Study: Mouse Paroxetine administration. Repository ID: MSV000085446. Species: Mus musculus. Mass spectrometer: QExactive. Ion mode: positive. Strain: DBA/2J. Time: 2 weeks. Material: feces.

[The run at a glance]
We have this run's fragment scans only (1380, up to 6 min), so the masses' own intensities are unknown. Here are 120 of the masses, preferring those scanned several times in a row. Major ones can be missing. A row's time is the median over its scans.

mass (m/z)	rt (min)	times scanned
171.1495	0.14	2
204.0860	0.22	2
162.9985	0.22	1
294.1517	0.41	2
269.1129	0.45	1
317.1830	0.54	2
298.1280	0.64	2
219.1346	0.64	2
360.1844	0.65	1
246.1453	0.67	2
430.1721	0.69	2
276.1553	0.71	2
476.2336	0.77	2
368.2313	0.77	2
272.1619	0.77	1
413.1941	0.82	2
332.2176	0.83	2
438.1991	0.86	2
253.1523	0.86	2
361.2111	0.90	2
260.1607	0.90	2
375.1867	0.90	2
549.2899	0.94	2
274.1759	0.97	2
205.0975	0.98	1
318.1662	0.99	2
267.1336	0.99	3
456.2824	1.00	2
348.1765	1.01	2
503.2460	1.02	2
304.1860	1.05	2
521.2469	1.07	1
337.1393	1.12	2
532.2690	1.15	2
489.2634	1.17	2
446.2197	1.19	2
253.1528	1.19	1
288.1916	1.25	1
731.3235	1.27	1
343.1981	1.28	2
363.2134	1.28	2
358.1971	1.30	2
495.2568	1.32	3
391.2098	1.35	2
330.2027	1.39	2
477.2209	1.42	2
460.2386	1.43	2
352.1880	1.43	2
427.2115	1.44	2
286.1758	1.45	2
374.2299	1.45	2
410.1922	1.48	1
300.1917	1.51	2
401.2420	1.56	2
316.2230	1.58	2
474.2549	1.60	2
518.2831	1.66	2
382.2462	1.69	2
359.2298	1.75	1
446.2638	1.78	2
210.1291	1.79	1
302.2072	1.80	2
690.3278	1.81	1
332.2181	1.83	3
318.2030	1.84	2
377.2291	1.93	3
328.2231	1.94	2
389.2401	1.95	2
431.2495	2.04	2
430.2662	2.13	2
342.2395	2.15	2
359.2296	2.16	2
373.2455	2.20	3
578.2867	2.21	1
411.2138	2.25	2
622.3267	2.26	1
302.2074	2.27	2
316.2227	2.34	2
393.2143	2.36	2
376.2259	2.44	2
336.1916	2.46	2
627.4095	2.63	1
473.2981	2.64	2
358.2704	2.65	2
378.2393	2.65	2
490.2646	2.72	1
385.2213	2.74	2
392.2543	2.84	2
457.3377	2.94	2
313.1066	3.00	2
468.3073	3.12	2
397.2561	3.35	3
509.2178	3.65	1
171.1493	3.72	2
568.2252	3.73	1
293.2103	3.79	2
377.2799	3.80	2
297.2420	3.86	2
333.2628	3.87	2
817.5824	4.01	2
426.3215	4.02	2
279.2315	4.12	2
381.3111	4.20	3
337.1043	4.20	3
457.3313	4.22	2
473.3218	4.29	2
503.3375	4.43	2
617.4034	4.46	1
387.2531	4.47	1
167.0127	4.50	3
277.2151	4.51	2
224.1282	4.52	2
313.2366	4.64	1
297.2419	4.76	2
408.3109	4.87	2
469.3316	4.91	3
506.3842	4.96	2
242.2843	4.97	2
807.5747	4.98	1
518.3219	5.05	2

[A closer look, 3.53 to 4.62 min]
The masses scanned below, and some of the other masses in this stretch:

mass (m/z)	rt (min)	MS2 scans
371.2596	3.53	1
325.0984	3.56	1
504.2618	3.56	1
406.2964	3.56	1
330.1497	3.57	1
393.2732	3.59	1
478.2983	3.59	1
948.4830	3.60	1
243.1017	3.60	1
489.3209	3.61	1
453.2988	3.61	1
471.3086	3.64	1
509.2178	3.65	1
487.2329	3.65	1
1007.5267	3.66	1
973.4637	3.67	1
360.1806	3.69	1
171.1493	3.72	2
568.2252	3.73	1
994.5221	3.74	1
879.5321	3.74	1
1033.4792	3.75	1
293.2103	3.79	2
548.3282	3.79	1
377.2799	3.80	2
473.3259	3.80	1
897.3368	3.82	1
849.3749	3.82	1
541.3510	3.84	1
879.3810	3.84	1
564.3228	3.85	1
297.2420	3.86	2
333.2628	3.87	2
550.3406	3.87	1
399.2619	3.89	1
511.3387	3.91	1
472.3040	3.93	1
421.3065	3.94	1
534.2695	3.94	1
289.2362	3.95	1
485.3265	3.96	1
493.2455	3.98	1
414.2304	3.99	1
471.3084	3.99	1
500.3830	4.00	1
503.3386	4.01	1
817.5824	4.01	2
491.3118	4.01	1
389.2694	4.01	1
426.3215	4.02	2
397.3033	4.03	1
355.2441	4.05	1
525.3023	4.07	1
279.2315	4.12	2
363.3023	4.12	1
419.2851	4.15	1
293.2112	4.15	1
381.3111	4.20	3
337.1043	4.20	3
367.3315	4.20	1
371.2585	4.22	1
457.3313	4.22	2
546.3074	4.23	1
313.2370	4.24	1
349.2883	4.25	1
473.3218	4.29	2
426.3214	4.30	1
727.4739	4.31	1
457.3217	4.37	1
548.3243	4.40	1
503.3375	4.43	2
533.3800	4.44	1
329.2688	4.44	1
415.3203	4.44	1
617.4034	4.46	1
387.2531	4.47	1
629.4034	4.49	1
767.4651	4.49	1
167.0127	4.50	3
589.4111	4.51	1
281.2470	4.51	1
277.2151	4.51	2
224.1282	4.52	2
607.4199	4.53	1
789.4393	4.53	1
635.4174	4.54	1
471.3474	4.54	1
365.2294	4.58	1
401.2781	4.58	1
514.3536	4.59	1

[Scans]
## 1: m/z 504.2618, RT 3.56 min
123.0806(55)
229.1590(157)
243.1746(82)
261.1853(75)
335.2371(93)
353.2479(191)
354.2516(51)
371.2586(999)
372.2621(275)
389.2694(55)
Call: Ion formula C24H42NO8S+; adduct and structure open.

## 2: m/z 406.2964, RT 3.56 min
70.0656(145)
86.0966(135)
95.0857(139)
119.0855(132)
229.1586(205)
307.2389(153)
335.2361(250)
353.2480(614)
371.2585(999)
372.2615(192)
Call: Ion C24H40NO4+, likely [M+NH4]+ of C24H36O4; structure open. Likely class: Steroids and steroid derivatives. A better scan would help confirm this.
Assigned peaks: 95.0857 C7H11+; 119.0855 C9H11+; 229.1586 C16H21O+; 335.2361 C24H31O+; 353.2480 C24H33O2+ (2 H2O + NH3 lost); 371.2585 C24H35O3+ (H2O + NH3 lost)
Possible structures for C24H36O4 [M+NH4]+ (probability): 3,12-Diketocholanic acid, CC(CCC(=O)O)C1CCC2C3CCC4CC(=O)CCC4(C)C3CC(=O)C12C, p=39%; 3,6-Diketocholanic acid, CC(CCC(=O)O)C1CCC2C3CC(=O)C4CC(=O)CCC4(C)C3CCC12C, p=5%; none of these, p=56%

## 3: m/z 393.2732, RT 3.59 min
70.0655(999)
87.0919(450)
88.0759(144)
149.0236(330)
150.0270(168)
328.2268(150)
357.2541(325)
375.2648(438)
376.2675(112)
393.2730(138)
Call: Ion C22H37N2O4+, likely [M+H]+ of C22H36N2O4; structure open.
Assigned peaks: 70.0655 C4H8N+; 87.0919 C4H11N2+; 88.0759 C4H10NO+; 149.0236 C8H5O3+; 328.2268 C21H30NO2+; 357.2541 C22H33N2O2+ (2 H2O lost); 375.2648 C22H35N2O3+ (H2O lost); 393.2730 C22H37N2O4+ precursor

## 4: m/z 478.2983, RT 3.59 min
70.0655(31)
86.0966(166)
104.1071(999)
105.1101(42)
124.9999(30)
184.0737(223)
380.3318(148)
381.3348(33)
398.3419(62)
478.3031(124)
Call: Candidate ion formulas, none certain: C27H44NO4S+ 0.62. If C27H44NO4S+: assigned product ions: 398.3419 C27H44NO+, 380.3318 C27H42N+, 104.1071 C5H14NO+, 86.0966 C5H12N+. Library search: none.

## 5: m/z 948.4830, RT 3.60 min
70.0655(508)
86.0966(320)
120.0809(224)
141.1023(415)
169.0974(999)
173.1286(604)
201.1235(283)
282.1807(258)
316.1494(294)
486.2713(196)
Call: Tentative composition C47H66N9O12+.
Assigned peaks: 70.0655 C4H8N+; 86.0966 C5H12N+; 141.1023 C7H13N2O+; 169.0974 C8H13N2O2+; 173.1286 C8H17N2O2+; 201.1235 C9H17N2O3+

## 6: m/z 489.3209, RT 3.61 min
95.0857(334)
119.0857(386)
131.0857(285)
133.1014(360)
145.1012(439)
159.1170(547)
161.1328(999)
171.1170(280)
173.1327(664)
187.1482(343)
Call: Small ions: 173.1327 C13H17+, 171.1170 C13H15+, 161.1328 C12H17+, 159.1170 C12H15+, 145.1012 C11H13+, 133.1014 C10H13+, 131.0857 C10H11+, 119.0857 C9H11+, 95.0857 C7H11+. Formula: undetermined. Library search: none.

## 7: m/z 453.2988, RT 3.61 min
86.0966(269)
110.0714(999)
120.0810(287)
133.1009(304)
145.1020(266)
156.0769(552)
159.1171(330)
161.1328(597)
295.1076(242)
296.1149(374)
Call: Small ions: 161.1328 C12H17+, 159.1171 C12H15+, 145.1020 C11H13+, 133.1009 C10H13+, 86.0966 C5H12N+. Formula: undetermined. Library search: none.

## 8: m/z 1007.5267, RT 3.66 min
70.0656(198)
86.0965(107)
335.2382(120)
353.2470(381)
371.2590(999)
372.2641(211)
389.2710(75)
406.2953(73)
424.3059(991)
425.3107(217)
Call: Small ions: 86.0965 C5H12N+, 70.0656 C4H8N+. Formula: undetermined. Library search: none.

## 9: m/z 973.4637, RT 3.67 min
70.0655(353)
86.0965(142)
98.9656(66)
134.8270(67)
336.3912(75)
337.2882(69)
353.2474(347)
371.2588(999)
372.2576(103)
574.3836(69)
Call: Small ions: 86.0965 C5H12N+, 70.0655 C4H8N+. Formula: undetermined. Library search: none.

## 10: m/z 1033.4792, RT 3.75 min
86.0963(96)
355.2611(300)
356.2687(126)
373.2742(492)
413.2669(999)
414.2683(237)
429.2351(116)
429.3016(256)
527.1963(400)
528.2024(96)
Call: Small ions: 86.0963 C5H12N+. Formula: undetermined. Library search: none.

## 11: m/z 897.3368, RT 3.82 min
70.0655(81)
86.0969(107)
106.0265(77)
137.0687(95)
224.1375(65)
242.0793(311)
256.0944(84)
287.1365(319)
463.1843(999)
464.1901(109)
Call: Small ions: 86.0969 C5H12N+, 70.0655 C4H8N+. Formula: undetermined. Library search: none.

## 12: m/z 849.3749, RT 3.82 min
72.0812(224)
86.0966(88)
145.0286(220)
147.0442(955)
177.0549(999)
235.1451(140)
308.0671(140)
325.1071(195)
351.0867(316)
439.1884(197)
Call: Small ions: 86.0966 C5H12N+, 72.0812 C4H10N+. Formula: undetermined. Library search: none.

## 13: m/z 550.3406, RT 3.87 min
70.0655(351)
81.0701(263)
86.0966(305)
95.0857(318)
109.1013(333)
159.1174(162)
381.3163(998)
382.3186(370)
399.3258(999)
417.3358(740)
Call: Ion formula C27H52NO8S+; adduct and structure open.

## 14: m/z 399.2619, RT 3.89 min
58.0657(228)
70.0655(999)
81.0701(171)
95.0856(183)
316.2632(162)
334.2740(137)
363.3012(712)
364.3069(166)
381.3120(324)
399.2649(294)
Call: Tentative composition C22H36N2NaO3+. Another ion of the same compound would help confirm this.
Assigned peaks: 58.0657 C3H8N+; 70.0655 C4H8N+; 81.0701 C6H9+; 95.0856 C7H11+; 334.2740 C21H36NO2+ (CNNaO lost); 399.2649 C22H36N2NaO3+ precursor

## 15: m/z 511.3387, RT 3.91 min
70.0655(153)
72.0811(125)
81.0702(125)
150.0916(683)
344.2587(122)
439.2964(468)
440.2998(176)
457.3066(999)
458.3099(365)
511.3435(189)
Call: Tentative composition C27H47N2O7+. A better scan would help confirm this.
Assigned peaks: 70.0655 C4H8N+; 72.0811 C4H10N+; 81.0702 C6H9+; 150.0916 C9H12NO+; 344.2587 C22H34NO2+; 439.2964 C27H39N2O3+; 457.3066 C27H41N2O4+ (3 H2O lost); 511.3435 C27H47N2O7+ precursor

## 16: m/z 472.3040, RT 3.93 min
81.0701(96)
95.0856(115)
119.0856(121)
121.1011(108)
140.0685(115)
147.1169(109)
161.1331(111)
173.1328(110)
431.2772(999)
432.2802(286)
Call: Small ions: 173.1328 C13H17+, 161.1331 C12H17+, 147.1169 C11H15+, 121.1011 C9H13+, 119.0856 C9H11+, 95.0856 C7H11+, 81.0701 C6H9+. Formula: undetermined. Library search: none.

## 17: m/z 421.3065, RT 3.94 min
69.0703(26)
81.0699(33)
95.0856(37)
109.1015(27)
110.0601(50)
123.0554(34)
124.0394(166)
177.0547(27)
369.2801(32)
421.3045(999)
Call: Tentative composition C22H42N2NaO4+. Another ion of the same compound would help confirm this.
Assigned peaks: 69.0703 C5H9+; 81.0699 C6H9+; 95.0856 C7H11+; 109.1015 C8H13+; 110.0601 C6H8NO+; 123.0554 C6H7N2O+; 124.0394 C6H6NO2+; 177.0547 C10H9O3+; 421.3045 C22H42N2NaO4+ precursor

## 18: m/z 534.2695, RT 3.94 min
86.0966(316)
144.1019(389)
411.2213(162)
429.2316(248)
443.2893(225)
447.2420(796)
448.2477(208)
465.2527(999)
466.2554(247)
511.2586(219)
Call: Small ions: 86.0966 C5H12N+. Formula: undetermined. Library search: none.

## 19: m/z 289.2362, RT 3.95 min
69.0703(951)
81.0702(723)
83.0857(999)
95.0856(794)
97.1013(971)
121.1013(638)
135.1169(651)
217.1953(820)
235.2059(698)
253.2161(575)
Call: Ion C16H33O4+, likely [M+H]+ of C16H32O4; structure open. Likely class: Fatty Acyls.
Assigned peaks: 69.0703 C5H9+; 81.0702 C6H9+; 83.0857 C6H11+; 95.0856 C7H11+; 97.1013 C7H13+; 121.1013 C9H13+; 135.1169 C10H15+; 217.1953 C16H25+; 235.2059 C16H27O+ (3 H2O lost); 253.2161 C16H29O2+ (2 H2O lost)
Possible structures for C16H32O4 [M+H]+ (probability): 10,16-dihydroxyhexadecanoic acid, O=C(O)CCCCCCCCC(O)CCCCCCO, p=13%; 9,16-dihydroxy-palmitic acid, O=C(O)CCCCCCCC(O)CCCCCCCO, p=5%; 11,16-dihydroxyhexadecanoic acid, O=C(O)CCCCCCCCCC(O)CCCCCO, p=3%; none of these, p=79%

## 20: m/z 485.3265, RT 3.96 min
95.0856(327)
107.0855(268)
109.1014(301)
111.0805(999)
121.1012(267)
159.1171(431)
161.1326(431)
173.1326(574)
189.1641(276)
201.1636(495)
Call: Small ions: 173.1326 C13H17+, 161.1326 C12H17+, 159.1171 C12H15+, 121.1012 C9H13+, 109.1014 C8H13+, 107.0855 C8H11+, 95.0856 C7H11+. Formula: undetermined. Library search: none.

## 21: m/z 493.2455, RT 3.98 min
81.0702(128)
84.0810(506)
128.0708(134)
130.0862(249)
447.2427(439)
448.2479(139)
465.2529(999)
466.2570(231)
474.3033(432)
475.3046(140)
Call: Neutral losses: CO to 465.2529, CH2O2 to 447.2427. Small ions: 84.0810 C5H10N+, 81.0702 C6H9+. Formula: undetermined. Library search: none.

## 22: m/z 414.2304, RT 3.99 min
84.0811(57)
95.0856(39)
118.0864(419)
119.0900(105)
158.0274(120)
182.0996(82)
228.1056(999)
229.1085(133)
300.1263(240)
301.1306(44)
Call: Candidate ion formulas, none certain: C21H36NO5S+ 0.61. If right, neutral C21H35NO5S, [M+H]+. If C21H36NO5S+: assigned ions: 300.1263 C14H22NO4S+, 228.1056 C11H18NO2S+, 182.0996 C10H16NS+, 158.0274 C6H8NO2S+, 118.0864 C5H12NO2+, 84.0811 C5H10N+. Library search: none.

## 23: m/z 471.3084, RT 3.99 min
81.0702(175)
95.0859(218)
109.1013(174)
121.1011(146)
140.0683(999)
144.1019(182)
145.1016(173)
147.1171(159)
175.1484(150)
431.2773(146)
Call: Small ions: 147.1171 C11H15+, 145.1016 C11H13+, 121.1011 C9H13+, 109.1013 C8H13+, 95.0859 C7H11+, 81.0702 C6H9+. Formula: undetermined. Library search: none.

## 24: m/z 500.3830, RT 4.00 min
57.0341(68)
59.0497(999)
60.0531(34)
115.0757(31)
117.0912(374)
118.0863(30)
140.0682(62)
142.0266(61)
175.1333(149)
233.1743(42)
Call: Likely PPG (8), CC(O)COC(C)COC(C)COC(C)COC(C)COC(C)COC(C)COC(C)CO (C24H50O9, [M+NH4]+). Likely class: Organooxygen compounds.
Assigned peaks: 57.0341 C3H5O+; 59.0497 C3H7O+; 117.0912 C6H13O2+; 175.1333 C9H19O3+; 233.1743 C12H25O4+
Possible structures for C24H50O9 [M+NH4]+ (probability): PPG (8), CC(O)COC(C)COC(C)COC(C)COC(C)COC(C)COC(C)COC(C)CO, p=72%; CC(O)COC(C)COC(C)COC(C)COCC(C)OCC(C)OCC(C)OCC(C)O, p=6%; none of these, p=22%

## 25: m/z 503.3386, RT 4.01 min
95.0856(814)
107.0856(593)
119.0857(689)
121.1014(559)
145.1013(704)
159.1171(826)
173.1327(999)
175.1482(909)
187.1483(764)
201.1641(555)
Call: Level 3: C30H46O6 | [M+H]+ | ilexgeninA or isomer | CC1CCC2(C(=O)O)CCC3(C)C(=CCC4C5(C)CCC(O)C(C)(C(=O)O)C5CCC43C)C2C1(C)O. Class: Lipids and lipid-like molecules > Prenol lipids.
Assigned peaks: 95.0856 C7H11+; 107.0856 C8H11+; 119.0857 C9H11+; 121.1014 C9H13+; 145.1013 C11H13+; 159.1171 C12H15+; 173.1327 C13H17+; 175.1482 C13H19+; 187.1483 C14H19+; 201.1641 C15H21+

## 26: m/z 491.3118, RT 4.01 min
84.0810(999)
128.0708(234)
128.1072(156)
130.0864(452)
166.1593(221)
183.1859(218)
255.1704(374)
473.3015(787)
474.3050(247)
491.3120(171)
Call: Tentative composition C27H43N2O6+.
Assigned peaks: 84.0810 C5H10N+; 128.0708 C6H10NO2+; 128.1072 C7H14NO+; 130.0864 C6H12NO2+; 166.1593 C11H20N+; 183.1859 C11H23N2+; 255.1704 C13H23N2O3+; 473.3015 C27H41N2O5+ (H2O lost); 491.3120 C27H43N2O6+ precursor

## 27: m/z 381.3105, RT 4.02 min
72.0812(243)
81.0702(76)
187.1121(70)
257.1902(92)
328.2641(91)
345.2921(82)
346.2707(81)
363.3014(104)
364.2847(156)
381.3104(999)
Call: Ion C22H41N2O3+, likely [M+H]+ of C22H40N2O3; structure open. A better scan would help confirm this.
Assigned peaks: 72.0812 C4H10N+; 81.0702 C6H9+; 187.1121 C13H15O+; 328.2641 C22H34NO+ (2 H2O + NH3 lost); 345.2921 C22H37N2O+ (2 H2O lost); 363.3014 C22H39N2O2+ (H2O lost); 364.2847 C22H38NO3+ (NH3 lost); 381.3104 C22H41N2O3+ precursor

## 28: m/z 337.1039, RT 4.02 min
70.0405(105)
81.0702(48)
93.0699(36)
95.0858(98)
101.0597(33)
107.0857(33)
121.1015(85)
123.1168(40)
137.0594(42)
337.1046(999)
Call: Small ions: 123.1168 C9H15+, 121.1015 C9H13+, 107.0857 C8H11+, 95.0858 C7H11+, 93.0699 C7H9+, 81.0702 C6H9+. Candidate ion formulas, none certain: C16H21N2O2S2+ 0.23; C15H17N2O7+ 0.10. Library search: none.

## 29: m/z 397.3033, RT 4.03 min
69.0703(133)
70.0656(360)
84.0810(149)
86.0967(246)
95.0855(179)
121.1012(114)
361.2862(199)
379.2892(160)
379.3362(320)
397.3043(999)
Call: Tentative composition C22H41N2O4+. A better scan would help confirm this.
Assigned peaks: 69.0703 C5H9+; 70.0656 C4H8N+; 84.0810 C5H10N+; 86.0967 C5H12N+; 95.0855 C7H11+; 121.1012 C9H13+; 361.2862 C22H37N2O2+ (2 H2O lost); 397.3043 C22H41N2O4+ precursor

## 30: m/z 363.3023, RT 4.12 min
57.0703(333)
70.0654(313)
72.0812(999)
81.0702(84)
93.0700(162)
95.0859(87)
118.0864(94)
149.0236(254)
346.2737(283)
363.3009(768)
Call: Elutes with scan 27, and the two masses fit one molecule, C22H40N2O3, as [M+H]+ there and [M+H-H2O]+ here. The ion is then C22H39N2O2+.
Assigned peaks: 57.0703 C4H9+; 70.0654 C4H8N+; 72.0812 C4H10N+; 81.0702 C6H9+; 93.0700 C7H9+; 95.0859 C7H11+; 118.0864 C5H12NO2+; 346.2737 C22H36NO2+ (NH3 lost); 363.3009 C22H39N2O2+ precursor

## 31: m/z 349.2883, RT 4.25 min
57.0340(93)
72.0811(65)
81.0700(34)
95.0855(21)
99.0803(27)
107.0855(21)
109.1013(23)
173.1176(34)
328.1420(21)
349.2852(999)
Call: Small ions: 109.1013 C8H13+, 107.0855 C8H11+, 95.0855 C7H11+, 81.0700 C6H9+, 72.0811 C4H10N+, 57.0340 C3H5O+. Formula: undetermined. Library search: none.

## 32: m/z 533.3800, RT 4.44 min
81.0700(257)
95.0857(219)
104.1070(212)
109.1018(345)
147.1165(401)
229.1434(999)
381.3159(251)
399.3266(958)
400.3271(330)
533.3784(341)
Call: Small ions: 147.1165 C11H15+, 109.1018 C8H13+, 104.1070 C5H14NO+, 95.0857 C7H11+, 81.0700 C6H9+. Formula: undetermined. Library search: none.

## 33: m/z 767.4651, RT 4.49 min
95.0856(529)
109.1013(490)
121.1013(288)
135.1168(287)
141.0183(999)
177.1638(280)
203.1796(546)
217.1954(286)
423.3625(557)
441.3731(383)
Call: Small ions: 135.1168 C10H15+, 121.1013 C9H13+, 109.1013 C8H13+, 95.0856 C7H11+. Formula: undetermined. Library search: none.

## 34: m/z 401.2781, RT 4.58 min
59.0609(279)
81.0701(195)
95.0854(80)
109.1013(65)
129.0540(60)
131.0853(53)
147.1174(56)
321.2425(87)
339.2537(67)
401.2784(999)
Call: Ion C22H38N2NaO3+, likely [M+Na]+ of C22H38N2O3; structure open. Another ion of the same compound would help confirm this.
Assigned peaks: 59.0609 C2H7N2+; 81.0701 C6H9+; 95.0854 C7H11+; 109.1013 C8H13+; 129.0540 C6H9O3+; 131.0853 C10H11+; 147.1174 C11H15+; 339.2537 C21H34NNaO+•; 401.2784 C22H38N2NaO3+ precursor

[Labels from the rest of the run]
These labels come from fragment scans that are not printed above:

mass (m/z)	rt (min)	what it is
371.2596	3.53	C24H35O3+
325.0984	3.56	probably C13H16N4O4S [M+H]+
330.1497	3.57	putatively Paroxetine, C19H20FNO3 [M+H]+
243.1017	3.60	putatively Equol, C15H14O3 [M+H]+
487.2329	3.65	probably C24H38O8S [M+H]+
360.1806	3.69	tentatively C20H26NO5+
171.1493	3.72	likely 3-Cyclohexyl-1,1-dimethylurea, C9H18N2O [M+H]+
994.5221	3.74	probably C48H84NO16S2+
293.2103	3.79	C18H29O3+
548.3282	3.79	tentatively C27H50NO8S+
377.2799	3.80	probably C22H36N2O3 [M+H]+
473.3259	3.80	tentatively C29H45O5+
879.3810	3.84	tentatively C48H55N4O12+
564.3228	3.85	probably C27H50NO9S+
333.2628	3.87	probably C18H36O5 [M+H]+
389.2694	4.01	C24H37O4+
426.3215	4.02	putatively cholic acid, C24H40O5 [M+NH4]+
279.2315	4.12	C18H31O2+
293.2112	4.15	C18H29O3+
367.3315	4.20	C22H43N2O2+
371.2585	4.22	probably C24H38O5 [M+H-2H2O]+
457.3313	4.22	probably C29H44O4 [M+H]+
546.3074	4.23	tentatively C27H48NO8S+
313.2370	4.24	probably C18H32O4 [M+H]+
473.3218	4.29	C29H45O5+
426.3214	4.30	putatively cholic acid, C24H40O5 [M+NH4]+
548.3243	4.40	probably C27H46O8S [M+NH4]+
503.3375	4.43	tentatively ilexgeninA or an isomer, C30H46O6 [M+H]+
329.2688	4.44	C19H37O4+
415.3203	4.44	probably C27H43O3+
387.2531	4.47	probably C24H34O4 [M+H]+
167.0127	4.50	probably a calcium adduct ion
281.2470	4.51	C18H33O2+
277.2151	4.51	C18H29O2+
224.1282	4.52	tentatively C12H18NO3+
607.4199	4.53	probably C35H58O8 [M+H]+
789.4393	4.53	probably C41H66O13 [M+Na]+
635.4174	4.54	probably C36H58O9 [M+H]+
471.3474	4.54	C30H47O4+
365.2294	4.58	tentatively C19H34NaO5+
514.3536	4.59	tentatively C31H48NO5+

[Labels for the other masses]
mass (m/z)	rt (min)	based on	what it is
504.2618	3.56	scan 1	probably C24H42NO8S+
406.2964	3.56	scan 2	probably C24H36O4 [M+NH4]+
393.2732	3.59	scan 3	probably C22H36N2O4 [M+H]+
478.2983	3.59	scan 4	unknown
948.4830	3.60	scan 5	tentatively C47H66N9O12+
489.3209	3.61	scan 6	unknown
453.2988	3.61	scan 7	unknown
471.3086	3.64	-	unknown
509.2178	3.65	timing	probably [M+Na]+ of the molecule that gives 487.2329 (C24H38O8S)
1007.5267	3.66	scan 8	unknown
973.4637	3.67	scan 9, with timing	probably [2M+H]+ of the molecule that gives 487.2329 (C24H38O8S)
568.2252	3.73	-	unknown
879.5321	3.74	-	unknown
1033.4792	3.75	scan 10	unknown
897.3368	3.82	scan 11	unknown
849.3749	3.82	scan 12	unknown
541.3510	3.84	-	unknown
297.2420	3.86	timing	probably [M+H-2H2O]+ of the molecule that gives 333.2628 (C18H36O5)
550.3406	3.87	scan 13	probably C27H52NO8S+
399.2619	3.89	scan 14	tentatively C22H36N2NaO3+
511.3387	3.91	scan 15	tentatively C27H47N2O7+
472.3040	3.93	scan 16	unknown
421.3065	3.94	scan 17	tentatively C22H42N2NaO4+
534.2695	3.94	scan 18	unknown
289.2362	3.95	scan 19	probably C16H32O4 [M+H]+
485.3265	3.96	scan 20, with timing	probably [M+H-H2O]+ of the molecule that gives 503.3386 (tentatively ilexgeninA or an isomer)
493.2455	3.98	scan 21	unknown
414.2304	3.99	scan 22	unknown
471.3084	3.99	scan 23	unknown
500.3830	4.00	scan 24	likely PPG (8), C24H50O9 [M+NH4]+, usually a lab contaminant
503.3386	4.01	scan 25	tentatively ilexgeninA or an isomer, C30H46O6 [M+H]+
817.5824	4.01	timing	probably [2M+H]+ of the molecule that gives 426.3215 (putatively cholic acid)
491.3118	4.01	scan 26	tentatively C27H43N2O6+
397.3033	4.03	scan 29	tentatively C22H41N2O4+
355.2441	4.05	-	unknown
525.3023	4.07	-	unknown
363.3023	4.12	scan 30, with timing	probably [M+H-H2O]+ of the molecule that gives 381.3111 (C22H40N2O3)
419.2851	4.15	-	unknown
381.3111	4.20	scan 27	probably C22H40N2O3 [M+H]+
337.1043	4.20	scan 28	unknown
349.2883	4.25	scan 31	unknown
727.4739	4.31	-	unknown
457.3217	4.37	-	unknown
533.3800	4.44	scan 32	unknown
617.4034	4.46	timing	probably [M+H-H2O]+ of the molecule that gives 635.4174 (C36H58O9)
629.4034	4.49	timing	probably [M+Na]+ of the molecule that gives 607.4199 (C35H58O8)
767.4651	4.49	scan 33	unknown
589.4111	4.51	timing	probably [M+H-H2O]+ of the molecule that gives 607.4199 (C35H58O8)
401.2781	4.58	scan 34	probably C22H38N2O3 [M+Na]+

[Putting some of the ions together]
- At 3.65 min, 3 masses probably come from one molecule, C24H38O8S: 487.2329 [M+H]+, 509.2178 [M+Na]+ and 973.4637 [2M+H]+.
- At 3.87 min, 2 masses probably come from one molecule, C18H36O5: 333.2628 [M+H]+ and 297.2420 [M+H-2H2O]+.
- At 4.01 min, 2 masses probably come from one molecule, tentatively ilexgeninA or an isomer (C30H46O6): 503.3386 [M+H]+ and 485.3265 [M+H-H2O]+.
- At 4.02 min, 2 masses probably come from one molecule, putatively cholic acid (C24H40O5): 426.3215 [M+NH4]+ and 817.5824 [2M+H]+.
- At 4.20 min, 2 masses probably come from one molecule, C22H40N2O3: 381.3111 [M+H]+ and 363.3023 [M+H-H2O]+.
- At 4.53 min, 3 masses probably come from one molecule, C35H58O8: 607.4199 [M+H]+, 629.4034 [M+Na]+ and 589.4111 [M+H-H2O]+.
- At 4.54 min, 2 masses probably come from one molecule, C36H58O9: 635.4174 [M+H]+ and 617.4034 [M+H-H2O]+.